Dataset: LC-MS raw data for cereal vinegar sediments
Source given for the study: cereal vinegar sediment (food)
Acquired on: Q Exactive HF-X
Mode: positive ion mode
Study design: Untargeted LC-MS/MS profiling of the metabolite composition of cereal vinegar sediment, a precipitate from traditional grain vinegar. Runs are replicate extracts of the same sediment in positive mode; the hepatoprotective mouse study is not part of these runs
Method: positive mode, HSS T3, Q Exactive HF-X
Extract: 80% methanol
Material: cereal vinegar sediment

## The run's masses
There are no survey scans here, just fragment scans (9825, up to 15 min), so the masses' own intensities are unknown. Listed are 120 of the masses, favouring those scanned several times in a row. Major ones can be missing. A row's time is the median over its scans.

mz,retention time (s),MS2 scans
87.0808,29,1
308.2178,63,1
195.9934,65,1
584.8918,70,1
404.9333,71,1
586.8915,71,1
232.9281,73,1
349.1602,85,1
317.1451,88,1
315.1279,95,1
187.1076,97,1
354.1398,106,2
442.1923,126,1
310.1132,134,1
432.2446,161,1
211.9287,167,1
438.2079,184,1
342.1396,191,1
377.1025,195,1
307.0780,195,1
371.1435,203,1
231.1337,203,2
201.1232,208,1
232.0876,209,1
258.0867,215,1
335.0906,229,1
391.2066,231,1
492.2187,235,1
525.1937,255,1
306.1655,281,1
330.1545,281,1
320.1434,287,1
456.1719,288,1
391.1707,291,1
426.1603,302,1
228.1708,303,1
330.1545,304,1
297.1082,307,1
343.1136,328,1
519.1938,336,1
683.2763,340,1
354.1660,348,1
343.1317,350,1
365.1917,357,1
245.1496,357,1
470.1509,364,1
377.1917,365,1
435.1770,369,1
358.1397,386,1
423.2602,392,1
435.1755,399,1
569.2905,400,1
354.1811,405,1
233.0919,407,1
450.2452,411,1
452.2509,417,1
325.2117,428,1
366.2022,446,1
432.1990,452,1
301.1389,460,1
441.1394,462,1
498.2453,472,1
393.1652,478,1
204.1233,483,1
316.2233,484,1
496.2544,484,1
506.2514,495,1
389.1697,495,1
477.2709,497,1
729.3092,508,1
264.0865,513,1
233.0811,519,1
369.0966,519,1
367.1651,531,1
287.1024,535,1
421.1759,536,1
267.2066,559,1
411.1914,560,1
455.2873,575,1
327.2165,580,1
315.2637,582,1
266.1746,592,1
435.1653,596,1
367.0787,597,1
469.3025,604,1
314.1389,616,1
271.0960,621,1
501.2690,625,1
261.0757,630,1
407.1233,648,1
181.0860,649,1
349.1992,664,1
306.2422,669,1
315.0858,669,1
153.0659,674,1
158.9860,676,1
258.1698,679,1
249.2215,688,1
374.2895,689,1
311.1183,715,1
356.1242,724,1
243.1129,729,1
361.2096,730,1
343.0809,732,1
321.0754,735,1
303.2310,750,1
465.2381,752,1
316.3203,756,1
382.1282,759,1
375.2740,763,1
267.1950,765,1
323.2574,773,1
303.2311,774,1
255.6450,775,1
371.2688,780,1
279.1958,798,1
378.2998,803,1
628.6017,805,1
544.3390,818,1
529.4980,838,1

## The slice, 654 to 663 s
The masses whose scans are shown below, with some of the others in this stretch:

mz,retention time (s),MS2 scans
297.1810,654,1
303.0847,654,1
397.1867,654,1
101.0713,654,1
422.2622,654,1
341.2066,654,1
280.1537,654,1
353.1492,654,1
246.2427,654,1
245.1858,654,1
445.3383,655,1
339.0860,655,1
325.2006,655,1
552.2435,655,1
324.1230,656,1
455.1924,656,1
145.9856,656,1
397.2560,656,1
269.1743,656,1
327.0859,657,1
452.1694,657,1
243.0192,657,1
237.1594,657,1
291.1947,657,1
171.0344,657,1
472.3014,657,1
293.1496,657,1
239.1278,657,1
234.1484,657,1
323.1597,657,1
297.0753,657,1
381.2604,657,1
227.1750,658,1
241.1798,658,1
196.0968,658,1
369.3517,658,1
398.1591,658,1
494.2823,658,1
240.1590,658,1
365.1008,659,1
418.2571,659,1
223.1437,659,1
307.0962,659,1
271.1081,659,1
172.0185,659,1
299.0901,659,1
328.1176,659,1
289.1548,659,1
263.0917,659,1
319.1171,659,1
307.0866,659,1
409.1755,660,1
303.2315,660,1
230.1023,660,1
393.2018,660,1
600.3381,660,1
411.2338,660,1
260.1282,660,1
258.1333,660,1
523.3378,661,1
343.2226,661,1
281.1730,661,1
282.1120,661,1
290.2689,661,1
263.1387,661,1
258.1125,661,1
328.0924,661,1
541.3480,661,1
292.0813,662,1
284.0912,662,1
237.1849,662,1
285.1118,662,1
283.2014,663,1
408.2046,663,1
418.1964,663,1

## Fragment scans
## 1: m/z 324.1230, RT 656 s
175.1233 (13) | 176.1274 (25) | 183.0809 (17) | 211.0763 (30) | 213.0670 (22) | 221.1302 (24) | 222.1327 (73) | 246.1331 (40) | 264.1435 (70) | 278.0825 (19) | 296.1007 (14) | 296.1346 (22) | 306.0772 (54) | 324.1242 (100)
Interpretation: Losses from the precursor: C2H6O to 278.0825.

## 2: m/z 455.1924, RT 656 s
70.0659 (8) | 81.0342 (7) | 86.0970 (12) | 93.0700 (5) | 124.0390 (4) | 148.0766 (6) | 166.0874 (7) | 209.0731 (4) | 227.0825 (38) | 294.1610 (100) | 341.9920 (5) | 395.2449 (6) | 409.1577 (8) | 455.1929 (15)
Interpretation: Formula candidates: C23H27N4O6+ 0.52. If right, neutral C23H26N4O6, [M+H]+. Assuming C23H27N4O6+: fragment formulas: 294.1610 C18H20N3O+, 227.0825 C13H11N2O2+, 166.0874 C9H12NO2+, 148.0766 C9H10NO+, 93.0700 C7H9+, 86.0970 C5H12N+, 81.0342 C5H5O+, 70.0659 C4H8N+.

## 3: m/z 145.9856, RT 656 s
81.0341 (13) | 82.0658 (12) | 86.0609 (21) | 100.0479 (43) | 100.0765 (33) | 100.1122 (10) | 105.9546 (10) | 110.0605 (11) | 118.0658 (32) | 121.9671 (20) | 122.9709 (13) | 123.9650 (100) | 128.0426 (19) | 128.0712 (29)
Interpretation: No annotation.

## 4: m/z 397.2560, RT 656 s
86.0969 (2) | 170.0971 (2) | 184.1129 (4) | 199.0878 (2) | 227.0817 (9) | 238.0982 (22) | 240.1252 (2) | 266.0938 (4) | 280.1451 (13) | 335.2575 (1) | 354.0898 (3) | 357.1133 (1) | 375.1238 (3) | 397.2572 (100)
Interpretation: Small ions: 170.0971 C12H12N+, 86.0969 C5H12N+.

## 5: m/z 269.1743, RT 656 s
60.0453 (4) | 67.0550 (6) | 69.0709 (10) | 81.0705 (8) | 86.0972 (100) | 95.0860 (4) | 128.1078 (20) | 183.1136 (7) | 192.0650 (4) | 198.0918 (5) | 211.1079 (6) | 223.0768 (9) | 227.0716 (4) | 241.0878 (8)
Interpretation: Small ions: 86.0972 C5H12N+, 81.0705 C6H9+, 67.0550 C5H7+. Commonly read as 86.0972 (leucine or isoleucine immonium), though other structures fit.

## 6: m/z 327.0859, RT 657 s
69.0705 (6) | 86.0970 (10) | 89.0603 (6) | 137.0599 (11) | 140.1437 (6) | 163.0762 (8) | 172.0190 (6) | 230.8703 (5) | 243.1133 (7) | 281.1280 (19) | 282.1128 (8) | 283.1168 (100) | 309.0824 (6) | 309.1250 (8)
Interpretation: Small ions: 89.0603 C4H9O2+, 86.0970 C5H12N+, 69.0705 C5H9+.

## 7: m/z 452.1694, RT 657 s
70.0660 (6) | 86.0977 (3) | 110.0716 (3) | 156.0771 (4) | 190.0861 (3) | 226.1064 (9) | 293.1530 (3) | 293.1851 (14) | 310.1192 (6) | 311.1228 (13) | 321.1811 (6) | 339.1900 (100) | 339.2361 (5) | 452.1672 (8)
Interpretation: Tentative composition C25H26NO7+. This scan alone may not settle the call. Some main peaks are unassigned, so the spectrum may be mixed.

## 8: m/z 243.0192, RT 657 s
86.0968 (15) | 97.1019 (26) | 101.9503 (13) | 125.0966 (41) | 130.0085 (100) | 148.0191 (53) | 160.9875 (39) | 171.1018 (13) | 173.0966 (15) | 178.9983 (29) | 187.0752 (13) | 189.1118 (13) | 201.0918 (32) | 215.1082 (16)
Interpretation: No annotation.

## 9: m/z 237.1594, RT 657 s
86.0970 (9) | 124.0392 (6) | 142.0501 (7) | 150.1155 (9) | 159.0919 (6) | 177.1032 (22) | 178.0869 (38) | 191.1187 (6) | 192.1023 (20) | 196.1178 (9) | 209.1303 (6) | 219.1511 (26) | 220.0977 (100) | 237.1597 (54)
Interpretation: Tentative composition C13H21N2O2+.
Fragment ions:
- 237.1597: C13H21N2O2+ (precursor)
- 219.1511: C13H19N2O+ (loss of H2O)
- 209.1303: C11H17N2O2+ (loss of C2H4)
- 192.1023: C11H14NO2+ (loss of C2H7N)
- 191.1187: C11H15N2O+ (loss of C2H6O)
- 178.0869: C10H12NO2+ (loss of C3H9N)
- 177.1032: C10H13N2O+ (loss of C3H8O)
- 159.0919: C10H11N2+
- 124.0392: C6H6NO2+
- 86.0970: C5H12N+

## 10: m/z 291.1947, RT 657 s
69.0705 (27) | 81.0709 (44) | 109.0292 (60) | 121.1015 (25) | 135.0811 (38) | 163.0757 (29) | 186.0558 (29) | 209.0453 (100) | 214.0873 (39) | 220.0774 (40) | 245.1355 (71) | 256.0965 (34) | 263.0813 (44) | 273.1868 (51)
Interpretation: Small ions: 135.0811 C9H11O+, 121.1015 C9H13+, 109.0292 C6H5O2+, 81.0709 C6H9+, 69.0705 C5H9+.

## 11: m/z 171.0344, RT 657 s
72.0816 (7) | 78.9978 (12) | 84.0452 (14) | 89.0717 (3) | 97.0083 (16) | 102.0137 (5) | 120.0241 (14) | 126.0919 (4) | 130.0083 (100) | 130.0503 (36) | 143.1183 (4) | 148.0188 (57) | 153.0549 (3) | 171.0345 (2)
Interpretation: Small ions: 84.0452 C4H6NO+.

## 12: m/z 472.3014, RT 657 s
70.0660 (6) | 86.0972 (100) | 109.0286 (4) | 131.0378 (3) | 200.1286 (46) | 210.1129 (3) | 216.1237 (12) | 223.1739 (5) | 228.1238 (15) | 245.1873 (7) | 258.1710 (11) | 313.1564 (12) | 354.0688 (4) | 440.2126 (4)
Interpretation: Ion C23H42N3O7+, likely [M+H]+ of C23H41N3O7; structure open.
Fragment ions:
- 258.1710: C13H24NO4+
- 245.1873: C12H25N2O3+
- 228.1238: C11H18NO4+
- 216.1237: C10H18NO4+
- 200.1286: C10H18NO3+
- 109.0286: C6H5O2+
- 86.0972: C5H12N+
- 70.0660: C4H8N+

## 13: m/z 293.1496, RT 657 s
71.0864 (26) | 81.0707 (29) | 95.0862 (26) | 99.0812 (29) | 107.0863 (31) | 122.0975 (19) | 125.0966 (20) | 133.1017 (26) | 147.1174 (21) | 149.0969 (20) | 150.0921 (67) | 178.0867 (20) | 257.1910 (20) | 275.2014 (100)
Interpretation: Tentative composition C15H21N2O4+. The call may need more than this one scan.
Fragment ions:
- 178.0867: C10H12NO2+
- 150.0921: C9H12NO+
- 149.0969: C10H13O+
- 147.1174: C11H15+
- 133.1017: C10H13+
- 125.0966: C8H13O+
- 122.0975: C8H12N+
- 107.0863: C8H11+
- 99.0812: C6H11O+
- 95.0862: C7H11+
- 81.0707: C6H9+
- 71.0864: C5H11+
Possible structures for C15H20N2O4 [M+H]+ (probability):
- 0.15 COC(=O)C(Cc1ccccc1)NC(=O)C(C)NC(C)=O (in silico)
- 0.85 other

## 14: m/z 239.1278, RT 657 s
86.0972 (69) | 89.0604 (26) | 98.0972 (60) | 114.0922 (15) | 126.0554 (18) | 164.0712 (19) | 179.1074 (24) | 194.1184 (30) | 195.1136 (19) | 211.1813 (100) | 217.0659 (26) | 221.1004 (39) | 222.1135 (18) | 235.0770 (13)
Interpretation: Losses from the precursor: C2H4O2 to 179.1074. Small ions: 114.0922 C6H12NO+, 98.0972 C6H12N+, 89.0604 C4H9O2+, 86.0972 C5H12N+. Commonly read as 89.0604 (polyethylene glycol unit), 86.0972 (leucine or isoleucine immonium), though other structures fit.

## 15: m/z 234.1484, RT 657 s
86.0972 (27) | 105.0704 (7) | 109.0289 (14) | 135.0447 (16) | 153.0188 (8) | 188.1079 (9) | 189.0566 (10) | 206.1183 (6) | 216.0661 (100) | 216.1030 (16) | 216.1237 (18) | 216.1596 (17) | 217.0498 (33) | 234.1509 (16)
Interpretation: Tentative composition C14H20NO2+. The call may need more than this one scan.

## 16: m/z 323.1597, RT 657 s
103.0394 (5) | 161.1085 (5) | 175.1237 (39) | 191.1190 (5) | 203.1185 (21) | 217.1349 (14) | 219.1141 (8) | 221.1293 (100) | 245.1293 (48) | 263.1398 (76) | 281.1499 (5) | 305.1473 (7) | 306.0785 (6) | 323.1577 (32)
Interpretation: Ion formula C16H23N2O5+; adduct and structure open.
Fragment ions:
- 281.1499: C14H21N2O4+ (loss of C2H2O)
- 263.1398: C14H19N2O3+ (loss of C2H4O2)
- 245.1293: C14H17N2O2+ (loss of C2H6O3)
- 221.1293: C12H17N2O2+
- 219.1141: C12H15N2O2+
- 217.1349: C13H17N2O+
- 203.1185: C12H15N2O+
- 191.1190: C11H15N2O+
- 175.1237: C11H15N2+
- 161.1085: C10H13N2+
- 103.0394: C4H7O3+

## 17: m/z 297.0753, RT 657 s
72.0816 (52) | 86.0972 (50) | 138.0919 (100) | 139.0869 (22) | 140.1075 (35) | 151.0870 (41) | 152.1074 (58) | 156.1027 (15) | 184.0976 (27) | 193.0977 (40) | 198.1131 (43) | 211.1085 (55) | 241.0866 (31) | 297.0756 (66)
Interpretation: Small ions: 156.1027 C8H14NO2+, 152.1074 C9H14NO+, 151.0870 C8H11N2O+, 140.1075 C8H14NO+, 138.0919 C8H12NO+, 86.0972 C5H12N+, 72.0816 C4H10N+. Commonly read as 86.0972 (leucine or isoleucine immonium), though other structures fit.

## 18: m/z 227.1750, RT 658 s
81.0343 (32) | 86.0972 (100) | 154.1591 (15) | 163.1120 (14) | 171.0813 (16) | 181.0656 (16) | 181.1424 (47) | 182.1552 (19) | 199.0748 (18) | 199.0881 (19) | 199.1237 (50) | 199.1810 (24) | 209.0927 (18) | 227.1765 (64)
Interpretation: Ion C12H23N2O2+, likely [M+H]+ of C12H22N2O2; structure open. Likely class: Carboxylic acids and derivatives.
Fragment ions:
- 227.1765: C12H23N2O2+ (precursor)
- 199.1810: C11H23N2O+ (loss of CO)
- 182.1552: C11H20NO+ (loss of CH3NO)
- 163.1120: C11H15O+
- 154.1591: C10H20N+ (loss of C2H3NO2)
- 86.0972: C5H12N+
- 81.0343: C5H5O+

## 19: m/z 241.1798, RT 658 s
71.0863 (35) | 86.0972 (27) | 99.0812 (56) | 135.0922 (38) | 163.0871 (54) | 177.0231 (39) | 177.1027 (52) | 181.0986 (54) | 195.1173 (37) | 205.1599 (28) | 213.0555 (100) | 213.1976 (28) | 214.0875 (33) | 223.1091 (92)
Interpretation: Losses from the precursor: 2 H2O to 205.1599. Small ions: 99.0812 C6H11O+, 71.0863 C5H11+.

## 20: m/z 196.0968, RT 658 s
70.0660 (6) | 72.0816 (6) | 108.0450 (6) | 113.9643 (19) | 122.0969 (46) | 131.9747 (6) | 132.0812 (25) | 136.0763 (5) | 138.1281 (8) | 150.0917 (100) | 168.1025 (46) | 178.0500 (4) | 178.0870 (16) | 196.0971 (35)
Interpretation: [M+H]+ of C10H13NO3; best candidate, uncertain: 2-(2-formylpyrrol-1-yl)-3-methylbutanoic acid, CC(C)C(C(=O)O)n1cccc1C=O.
Fragment ions:
- 196.0971: C10H14NO3+ (precursor)
- 178.0870: C10H12NO2+ (loss of H2O)
- 168.1025: C9H14NO2+ (loss of CO)
- 150.0917: C9H12NO+ (loss of CH2O2)
- 136.0763: C8H10NO+ (loss of C2H4O2)
- 132.0812: C9H10N+ (loss of CH2O2 + H2O)
- 122.0969: C8H12N+ (loss of C2H2O3)
- 108.0450: C6H6NO+ (loss of C4H8O2)
- 72.0816: C4H10N+
- 70.0660: C4H8N+
Possible structures for C10H13NO3 [M+H]+ (probability):
- 0.52 2-(2-formylpyrrol-1-yl)-3-methylbutanoic acid, CC(C)C(C(=O)O)n1cccc1C=O
- 0.04 5-formyl-4-(2-methylpropyl)-1H-pyrrole-3-carboxylic acid, CC(C)Cc1c(C(=O)O)c[nH]c1C=O
- 0.03 3-tert-butyl-4-formyl-1H-pyrrole-2-carboxylic acid, CC(C)(C)c1c(C=O)c[nH]c1C(=O)O
- 0.41 other

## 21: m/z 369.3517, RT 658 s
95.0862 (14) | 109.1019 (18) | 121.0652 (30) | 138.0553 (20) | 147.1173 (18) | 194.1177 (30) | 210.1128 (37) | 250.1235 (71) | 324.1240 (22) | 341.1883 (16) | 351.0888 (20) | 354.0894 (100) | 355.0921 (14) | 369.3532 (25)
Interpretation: Ion formula C27H45+; adduct and structure open. This scan alone may not settle the call. Some main peaks are unassigned, so the spectrum may be mixed.

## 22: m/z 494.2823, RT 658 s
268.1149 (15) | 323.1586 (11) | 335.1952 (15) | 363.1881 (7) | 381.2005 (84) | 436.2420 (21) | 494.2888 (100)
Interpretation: Appears at about the same time as scan 12, and together they fit one molecule, C23H41N3O7, as [M+H]+ there and [M+Na]+ here. The ion is then C23H41N3NaO7+.
Fragment ions:
- 494.2888: C23H41N3NaO7+ (precursor)
- 436.2420: C20H35N3NaO6+ (loss of C3H6O)
- 381.2005: C17H30N2NaO6+
- 335.1952: C16H28N2NaO4+
- 323.1586: C14H24N2NaO5+
- 268.1149: C8H18N3O7+

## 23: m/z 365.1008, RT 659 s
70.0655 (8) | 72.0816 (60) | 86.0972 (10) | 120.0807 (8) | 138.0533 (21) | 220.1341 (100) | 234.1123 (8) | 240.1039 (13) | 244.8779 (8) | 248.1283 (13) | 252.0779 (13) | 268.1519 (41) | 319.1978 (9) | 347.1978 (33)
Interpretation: Small ions: 120.0807 C8H10N+, 86.0972 C5H12N+, 72.0816 C4H10N+, 70.0655 C4H8N+.

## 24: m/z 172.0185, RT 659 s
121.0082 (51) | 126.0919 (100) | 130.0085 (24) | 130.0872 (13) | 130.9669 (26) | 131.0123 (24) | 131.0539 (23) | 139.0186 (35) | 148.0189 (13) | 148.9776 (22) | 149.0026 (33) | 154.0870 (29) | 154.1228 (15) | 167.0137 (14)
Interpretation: Losses from the precursor: C2H2O to 130.0085.

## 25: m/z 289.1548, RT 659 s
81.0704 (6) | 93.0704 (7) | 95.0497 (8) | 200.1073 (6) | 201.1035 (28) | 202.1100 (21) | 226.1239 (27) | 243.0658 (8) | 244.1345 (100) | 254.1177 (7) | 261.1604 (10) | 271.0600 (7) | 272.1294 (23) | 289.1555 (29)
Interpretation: Tentative composition C16H21N2O3+.
Fragment ions:
- 289.1555: C16H21N2O3+ (precursor)
- 272.1294: C16H18NO3+ (loss of NH3)
- 261.1604: C15H21N2O2+ (loss of CO)
- 254.1177: C16H16NO2+ (loss of H2O + NH3)
- 244.1345: C15H18NO2+ (loss of CH3NO)
- 226.1239: C15H16NO+ (loss of CH5NO2)
- 201.1035: C12H13N2O+ (loss of C4H8O2)
- 200.1073: C13H14NO+ (loss of C3H7NO2)
- 95.0497: C6H7O+
- 93.0704: C7H9+
- 81.0704: C6H9+

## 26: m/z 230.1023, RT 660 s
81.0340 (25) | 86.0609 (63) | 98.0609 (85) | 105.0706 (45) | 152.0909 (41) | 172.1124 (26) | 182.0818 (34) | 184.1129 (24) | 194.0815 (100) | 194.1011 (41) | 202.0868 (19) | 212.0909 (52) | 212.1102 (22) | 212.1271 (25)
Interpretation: Ion formula C10H16NO5+; adduct and structure open.
Fragment ions:
- 194.0815: C10H12NO3+ (loss of 2 H2O)
- 182.0818: C9H12NO3+ (loss of CH4O2)
- 105.0706: C8H9+
- 98.0609: C5H8NO+
- 86.0609: C4H8NO+
- 81.0340: C5H5O+

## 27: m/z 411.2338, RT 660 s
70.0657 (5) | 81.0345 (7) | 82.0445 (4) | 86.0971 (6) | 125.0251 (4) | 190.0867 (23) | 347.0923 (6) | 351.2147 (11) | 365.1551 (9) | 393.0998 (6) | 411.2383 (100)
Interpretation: Losses from the precursor: C2H4O2 to 351.2147. Small ions: 86.0971 C5H12N+, 70.0657 C4H8N+. Commonly read as 86.0971 (leucine or isoleucine immonium), 70.0657 (proline immonium), though other structures fit.

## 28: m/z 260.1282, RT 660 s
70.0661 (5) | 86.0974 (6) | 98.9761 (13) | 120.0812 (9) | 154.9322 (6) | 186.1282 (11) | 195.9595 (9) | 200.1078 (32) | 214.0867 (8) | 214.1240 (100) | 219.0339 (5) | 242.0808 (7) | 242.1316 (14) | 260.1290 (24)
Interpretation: Ion formula C15H18NO3+; adduct and structure open.
Fragment ions:
- 260.1290: C15H18NO3+ (precursor)
- 214.1240: C14H16NO+ (loss of CH2O2)
- 214.0867: C13H12NO2+ (loss of C2H6O)
- 200.1078: C13H14NO+ (loss of C2H4O2)
- 186.1282: C13H16N+ (loss of C2H2O3)
- 120.0812: C8H10N+
- 86.0974: C5H12N+
- 70.0661: C4H8N+
Possible structures for C15H17NO3 [M+H]+ (probability):
- 0.13 2-(hex-5-ynoylamino)-3-phenylpropanoic acid, C#CCCCC(=O)NC(Cc1ccccc1)C(=O)O
- 0.87 other

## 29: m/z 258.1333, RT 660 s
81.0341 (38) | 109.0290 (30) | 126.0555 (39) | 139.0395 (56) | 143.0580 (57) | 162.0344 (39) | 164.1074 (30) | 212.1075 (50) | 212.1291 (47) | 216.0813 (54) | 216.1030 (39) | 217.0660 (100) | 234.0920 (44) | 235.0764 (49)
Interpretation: Ion C12H20NO5+, likely [M+H]+ of C12H19NO5; structure open.

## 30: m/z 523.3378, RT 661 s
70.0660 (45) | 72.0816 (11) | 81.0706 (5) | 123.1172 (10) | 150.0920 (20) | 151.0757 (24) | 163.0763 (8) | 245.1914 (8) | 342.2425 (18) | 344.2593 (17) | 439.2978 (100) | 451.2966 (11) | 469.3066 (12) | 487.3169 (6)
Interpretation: Tentative composition C28H47N2O7+.
Fragment ions:
- 487.3169: C28H43N2O5+ (loss of 2 H2O)
- 469.3066: C28H41N2O4+ (loss of 3 H2O)
- 451.2966: C28H39N2O3+
- 439.2978: C27H39N2O3+
- 344.2593: C22H34NO2+
- 245.1914: C17H25O+
- 163.0763: C10H11O2+
- 151.0757: C9H11O2+
- 150.0920: C9H12NO+
- 123.1172: C9H15+
- 81.0706: C6H9+
- 72.0816: C4H10N+
- 70.0660: C4H8N+

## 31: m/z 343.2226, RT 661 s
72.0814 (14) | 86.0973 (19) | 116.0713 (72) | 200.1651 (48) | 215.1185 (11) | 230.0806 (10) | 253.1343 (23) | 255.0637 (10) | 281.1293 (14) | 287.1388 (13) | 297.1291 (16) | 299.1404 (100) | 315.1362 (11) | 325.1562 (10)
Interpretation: Ion C17H31N2O5+, likely [M+H]+ of C17H30N2O5; structure open.

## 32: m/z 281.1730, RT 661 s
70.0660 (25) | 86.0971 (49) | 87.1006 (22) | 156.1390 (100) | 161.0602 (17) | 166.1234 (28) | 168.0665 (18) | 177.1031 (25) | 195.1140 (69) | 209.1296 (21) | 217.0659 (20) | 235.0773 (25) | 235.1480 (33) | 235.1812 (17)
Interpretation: Small ions: 156.1390 C9H18NO+, 86.0971 C5H12N+, 70.0660 C4H8N+. Commonly read as 86.0971 (leucine or isoleucine immonium), 70.0660 (proline immonium), though other structures fit.

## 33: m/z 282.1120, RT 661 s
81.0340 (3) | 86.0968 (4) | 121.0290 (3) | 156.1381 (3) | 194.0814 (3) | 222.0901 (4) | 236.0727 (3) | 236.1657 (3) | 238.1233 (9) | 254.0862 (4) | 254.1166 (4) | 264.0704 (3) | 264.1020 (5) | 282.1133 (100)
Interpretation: Tentative composition C17H16NO3+.

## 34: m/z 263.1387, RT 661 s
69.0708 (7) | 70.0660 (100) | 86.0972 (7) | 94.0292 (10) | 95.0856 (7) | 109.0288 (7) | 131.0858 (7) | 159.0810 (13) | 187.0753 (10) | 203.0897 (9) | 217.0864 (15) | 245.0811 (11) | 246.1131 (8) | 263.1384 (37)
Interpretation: Tentative composition C14H19N2O3+.
Fragment ions:
- 263.1384: C14H19N2O3+ (precursor)
- 246.1131: C14H16NO3+ (loss of NH3)
- 217.0864: C13H13O3+ (loss of CH6N2)
- 187.0753: C12H11O2+ (loss of C2H8N2O)
- 159.0810: C11H11O+
- 131.0858: C10H11+
- 109.0288: C6H5O2+
- 95.0856: C7H11+
- 94.0292: C5H4NO+
- 86.0972: C5H12N+
- 70.0660: C4H8N+
- 69.0708: C5H9+

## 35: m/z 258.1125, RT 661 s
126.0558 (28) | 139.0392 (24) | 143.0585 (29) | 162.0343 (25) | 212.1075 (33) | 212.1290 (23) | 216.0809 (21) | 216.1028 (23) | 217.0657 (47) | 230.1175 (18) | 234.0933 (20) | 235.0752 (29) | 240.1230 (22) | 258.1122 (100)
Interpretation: Tentative composition C15H16NO3+.
Fragment ions:
- 258.1122: C15H16NO3+ (precursor)
- 216.1028: C13H14NO2+ (loss of C2H2O)
- 212.1075: C14H14NO+ (loss of CH2O2)
- 139.0392: C7H7O3+
- 126.0558: C6H8NO2+

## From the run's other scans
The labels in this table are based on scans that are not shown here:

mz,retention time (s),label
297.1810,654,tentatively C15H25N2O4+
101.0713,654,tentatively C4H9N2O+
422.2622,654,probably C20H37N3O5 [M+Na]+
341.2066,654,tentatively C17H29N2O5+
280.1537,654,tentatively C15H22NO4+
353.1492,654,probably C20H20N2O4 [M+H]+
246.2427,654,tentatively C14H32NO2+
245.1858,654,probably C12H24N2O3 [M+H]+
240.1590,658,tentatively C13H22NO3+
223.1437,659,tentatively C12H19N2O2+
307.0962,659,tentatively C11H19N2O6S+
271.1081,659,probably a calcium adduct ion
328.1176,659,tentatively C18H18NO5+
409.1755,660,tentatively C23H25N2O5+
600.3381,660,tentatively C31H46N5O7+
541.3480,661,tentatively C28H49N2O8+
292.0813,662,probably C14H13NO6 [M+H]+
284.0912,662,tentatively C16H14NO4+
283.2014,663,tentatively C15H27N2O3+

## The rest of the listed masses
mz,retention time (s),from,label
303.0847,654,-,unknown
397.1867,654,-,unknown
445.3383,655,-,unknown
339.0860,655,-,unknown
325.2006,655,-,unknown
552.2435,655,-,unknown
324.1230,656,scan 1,unknown
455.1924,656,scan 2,unknown
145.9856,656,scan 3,unknown
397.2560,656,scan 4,unknown
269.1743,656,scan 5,unknown
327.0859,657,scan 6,unknown
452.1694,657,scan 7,tentatively C25H26NO7+ (the spectrum may be mixed)
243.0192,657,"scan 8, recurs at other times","unknown (perhaps background, or a peak's tail)"
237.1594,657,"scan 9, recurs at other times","tentatively C13H21N2O2+ (perhaps background, or a peak's tail)"
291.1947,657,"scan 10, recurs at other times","unknown (perhaps background, or a peak's tail)"
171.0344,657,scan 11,unknown
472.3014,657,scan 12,probably C23H41N3O7 [M+H]+
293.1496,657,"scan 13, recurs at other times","tentatively C15H21N2O4+ (perhaps background, or a peak's tail)"
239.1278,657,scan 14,unknown
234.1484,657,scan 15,tentatively C14H20NO2+
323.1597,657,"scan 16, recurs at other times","C16H23N2O5+ (perhaps background, or a peak's tail)"
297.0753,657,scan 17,unknown
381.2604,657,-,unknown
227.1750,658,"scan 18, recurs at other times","probably C12H22N2O2 [M+H]+ (perhaps background, or a peak's tail)"
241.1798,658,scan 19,unknown
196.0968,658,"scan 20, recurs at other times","tentatively 2-(2-formylpyrrol-1-yl)-3-methylbutanoic acid, C10H13NO3 [M+H]+ (perhaps background, or a peak's tail)"
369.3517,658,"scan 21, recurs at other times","probably C27H45+ (the spectrum may be mixed) (perhaps background, or a peak's tail)"
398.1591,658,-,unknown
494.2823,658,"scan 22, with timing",probably [M+Na]+ of the molecule that gives 472.3014 (C23H41N3O7)
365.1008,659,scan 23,unknown
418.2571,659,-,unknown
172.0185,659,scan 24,unknown
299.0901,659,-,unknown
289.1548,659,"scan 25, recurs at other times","tentatively C16H21N2O3+ (perhaps background, or a peak's tail)"
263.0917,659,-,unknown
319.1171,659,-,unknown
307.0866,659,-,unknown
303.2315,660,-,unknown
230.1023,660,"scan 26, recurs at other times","C10H16NO5+ (perhaps background, or a peak's tail)"
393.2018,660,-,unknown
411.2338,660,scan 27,unknown
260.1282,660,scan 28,C15H18NO3+
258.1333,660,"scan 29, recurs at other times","probably C12H19NO5 [M+H]+ (perhaps background, or a peak's tail)"
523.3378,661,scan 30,tentatively C28H47N2O7+
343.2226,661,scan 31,probably C17H30N2O5 [M+H]+
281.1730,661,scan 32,unknown
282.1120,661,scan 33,tentatively C17H16NO3+
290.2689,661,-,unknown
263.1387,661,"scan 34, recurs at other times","tentatively C14H19N2O3+ (perhaps background, or a peak's tail)"
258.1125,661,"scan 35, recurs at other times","tentatively C15H16NO3+ (perhaps background, or a peak's tail)"
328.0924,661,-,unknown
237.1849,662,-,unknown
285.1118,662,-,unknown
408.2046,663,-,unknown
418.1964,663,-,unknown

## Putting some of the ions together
- At 657 s, 2 masses probably come from one molecule, C23H41N3O7: 472.3014 [M+H]+ and 494.2823 [M+Na]+.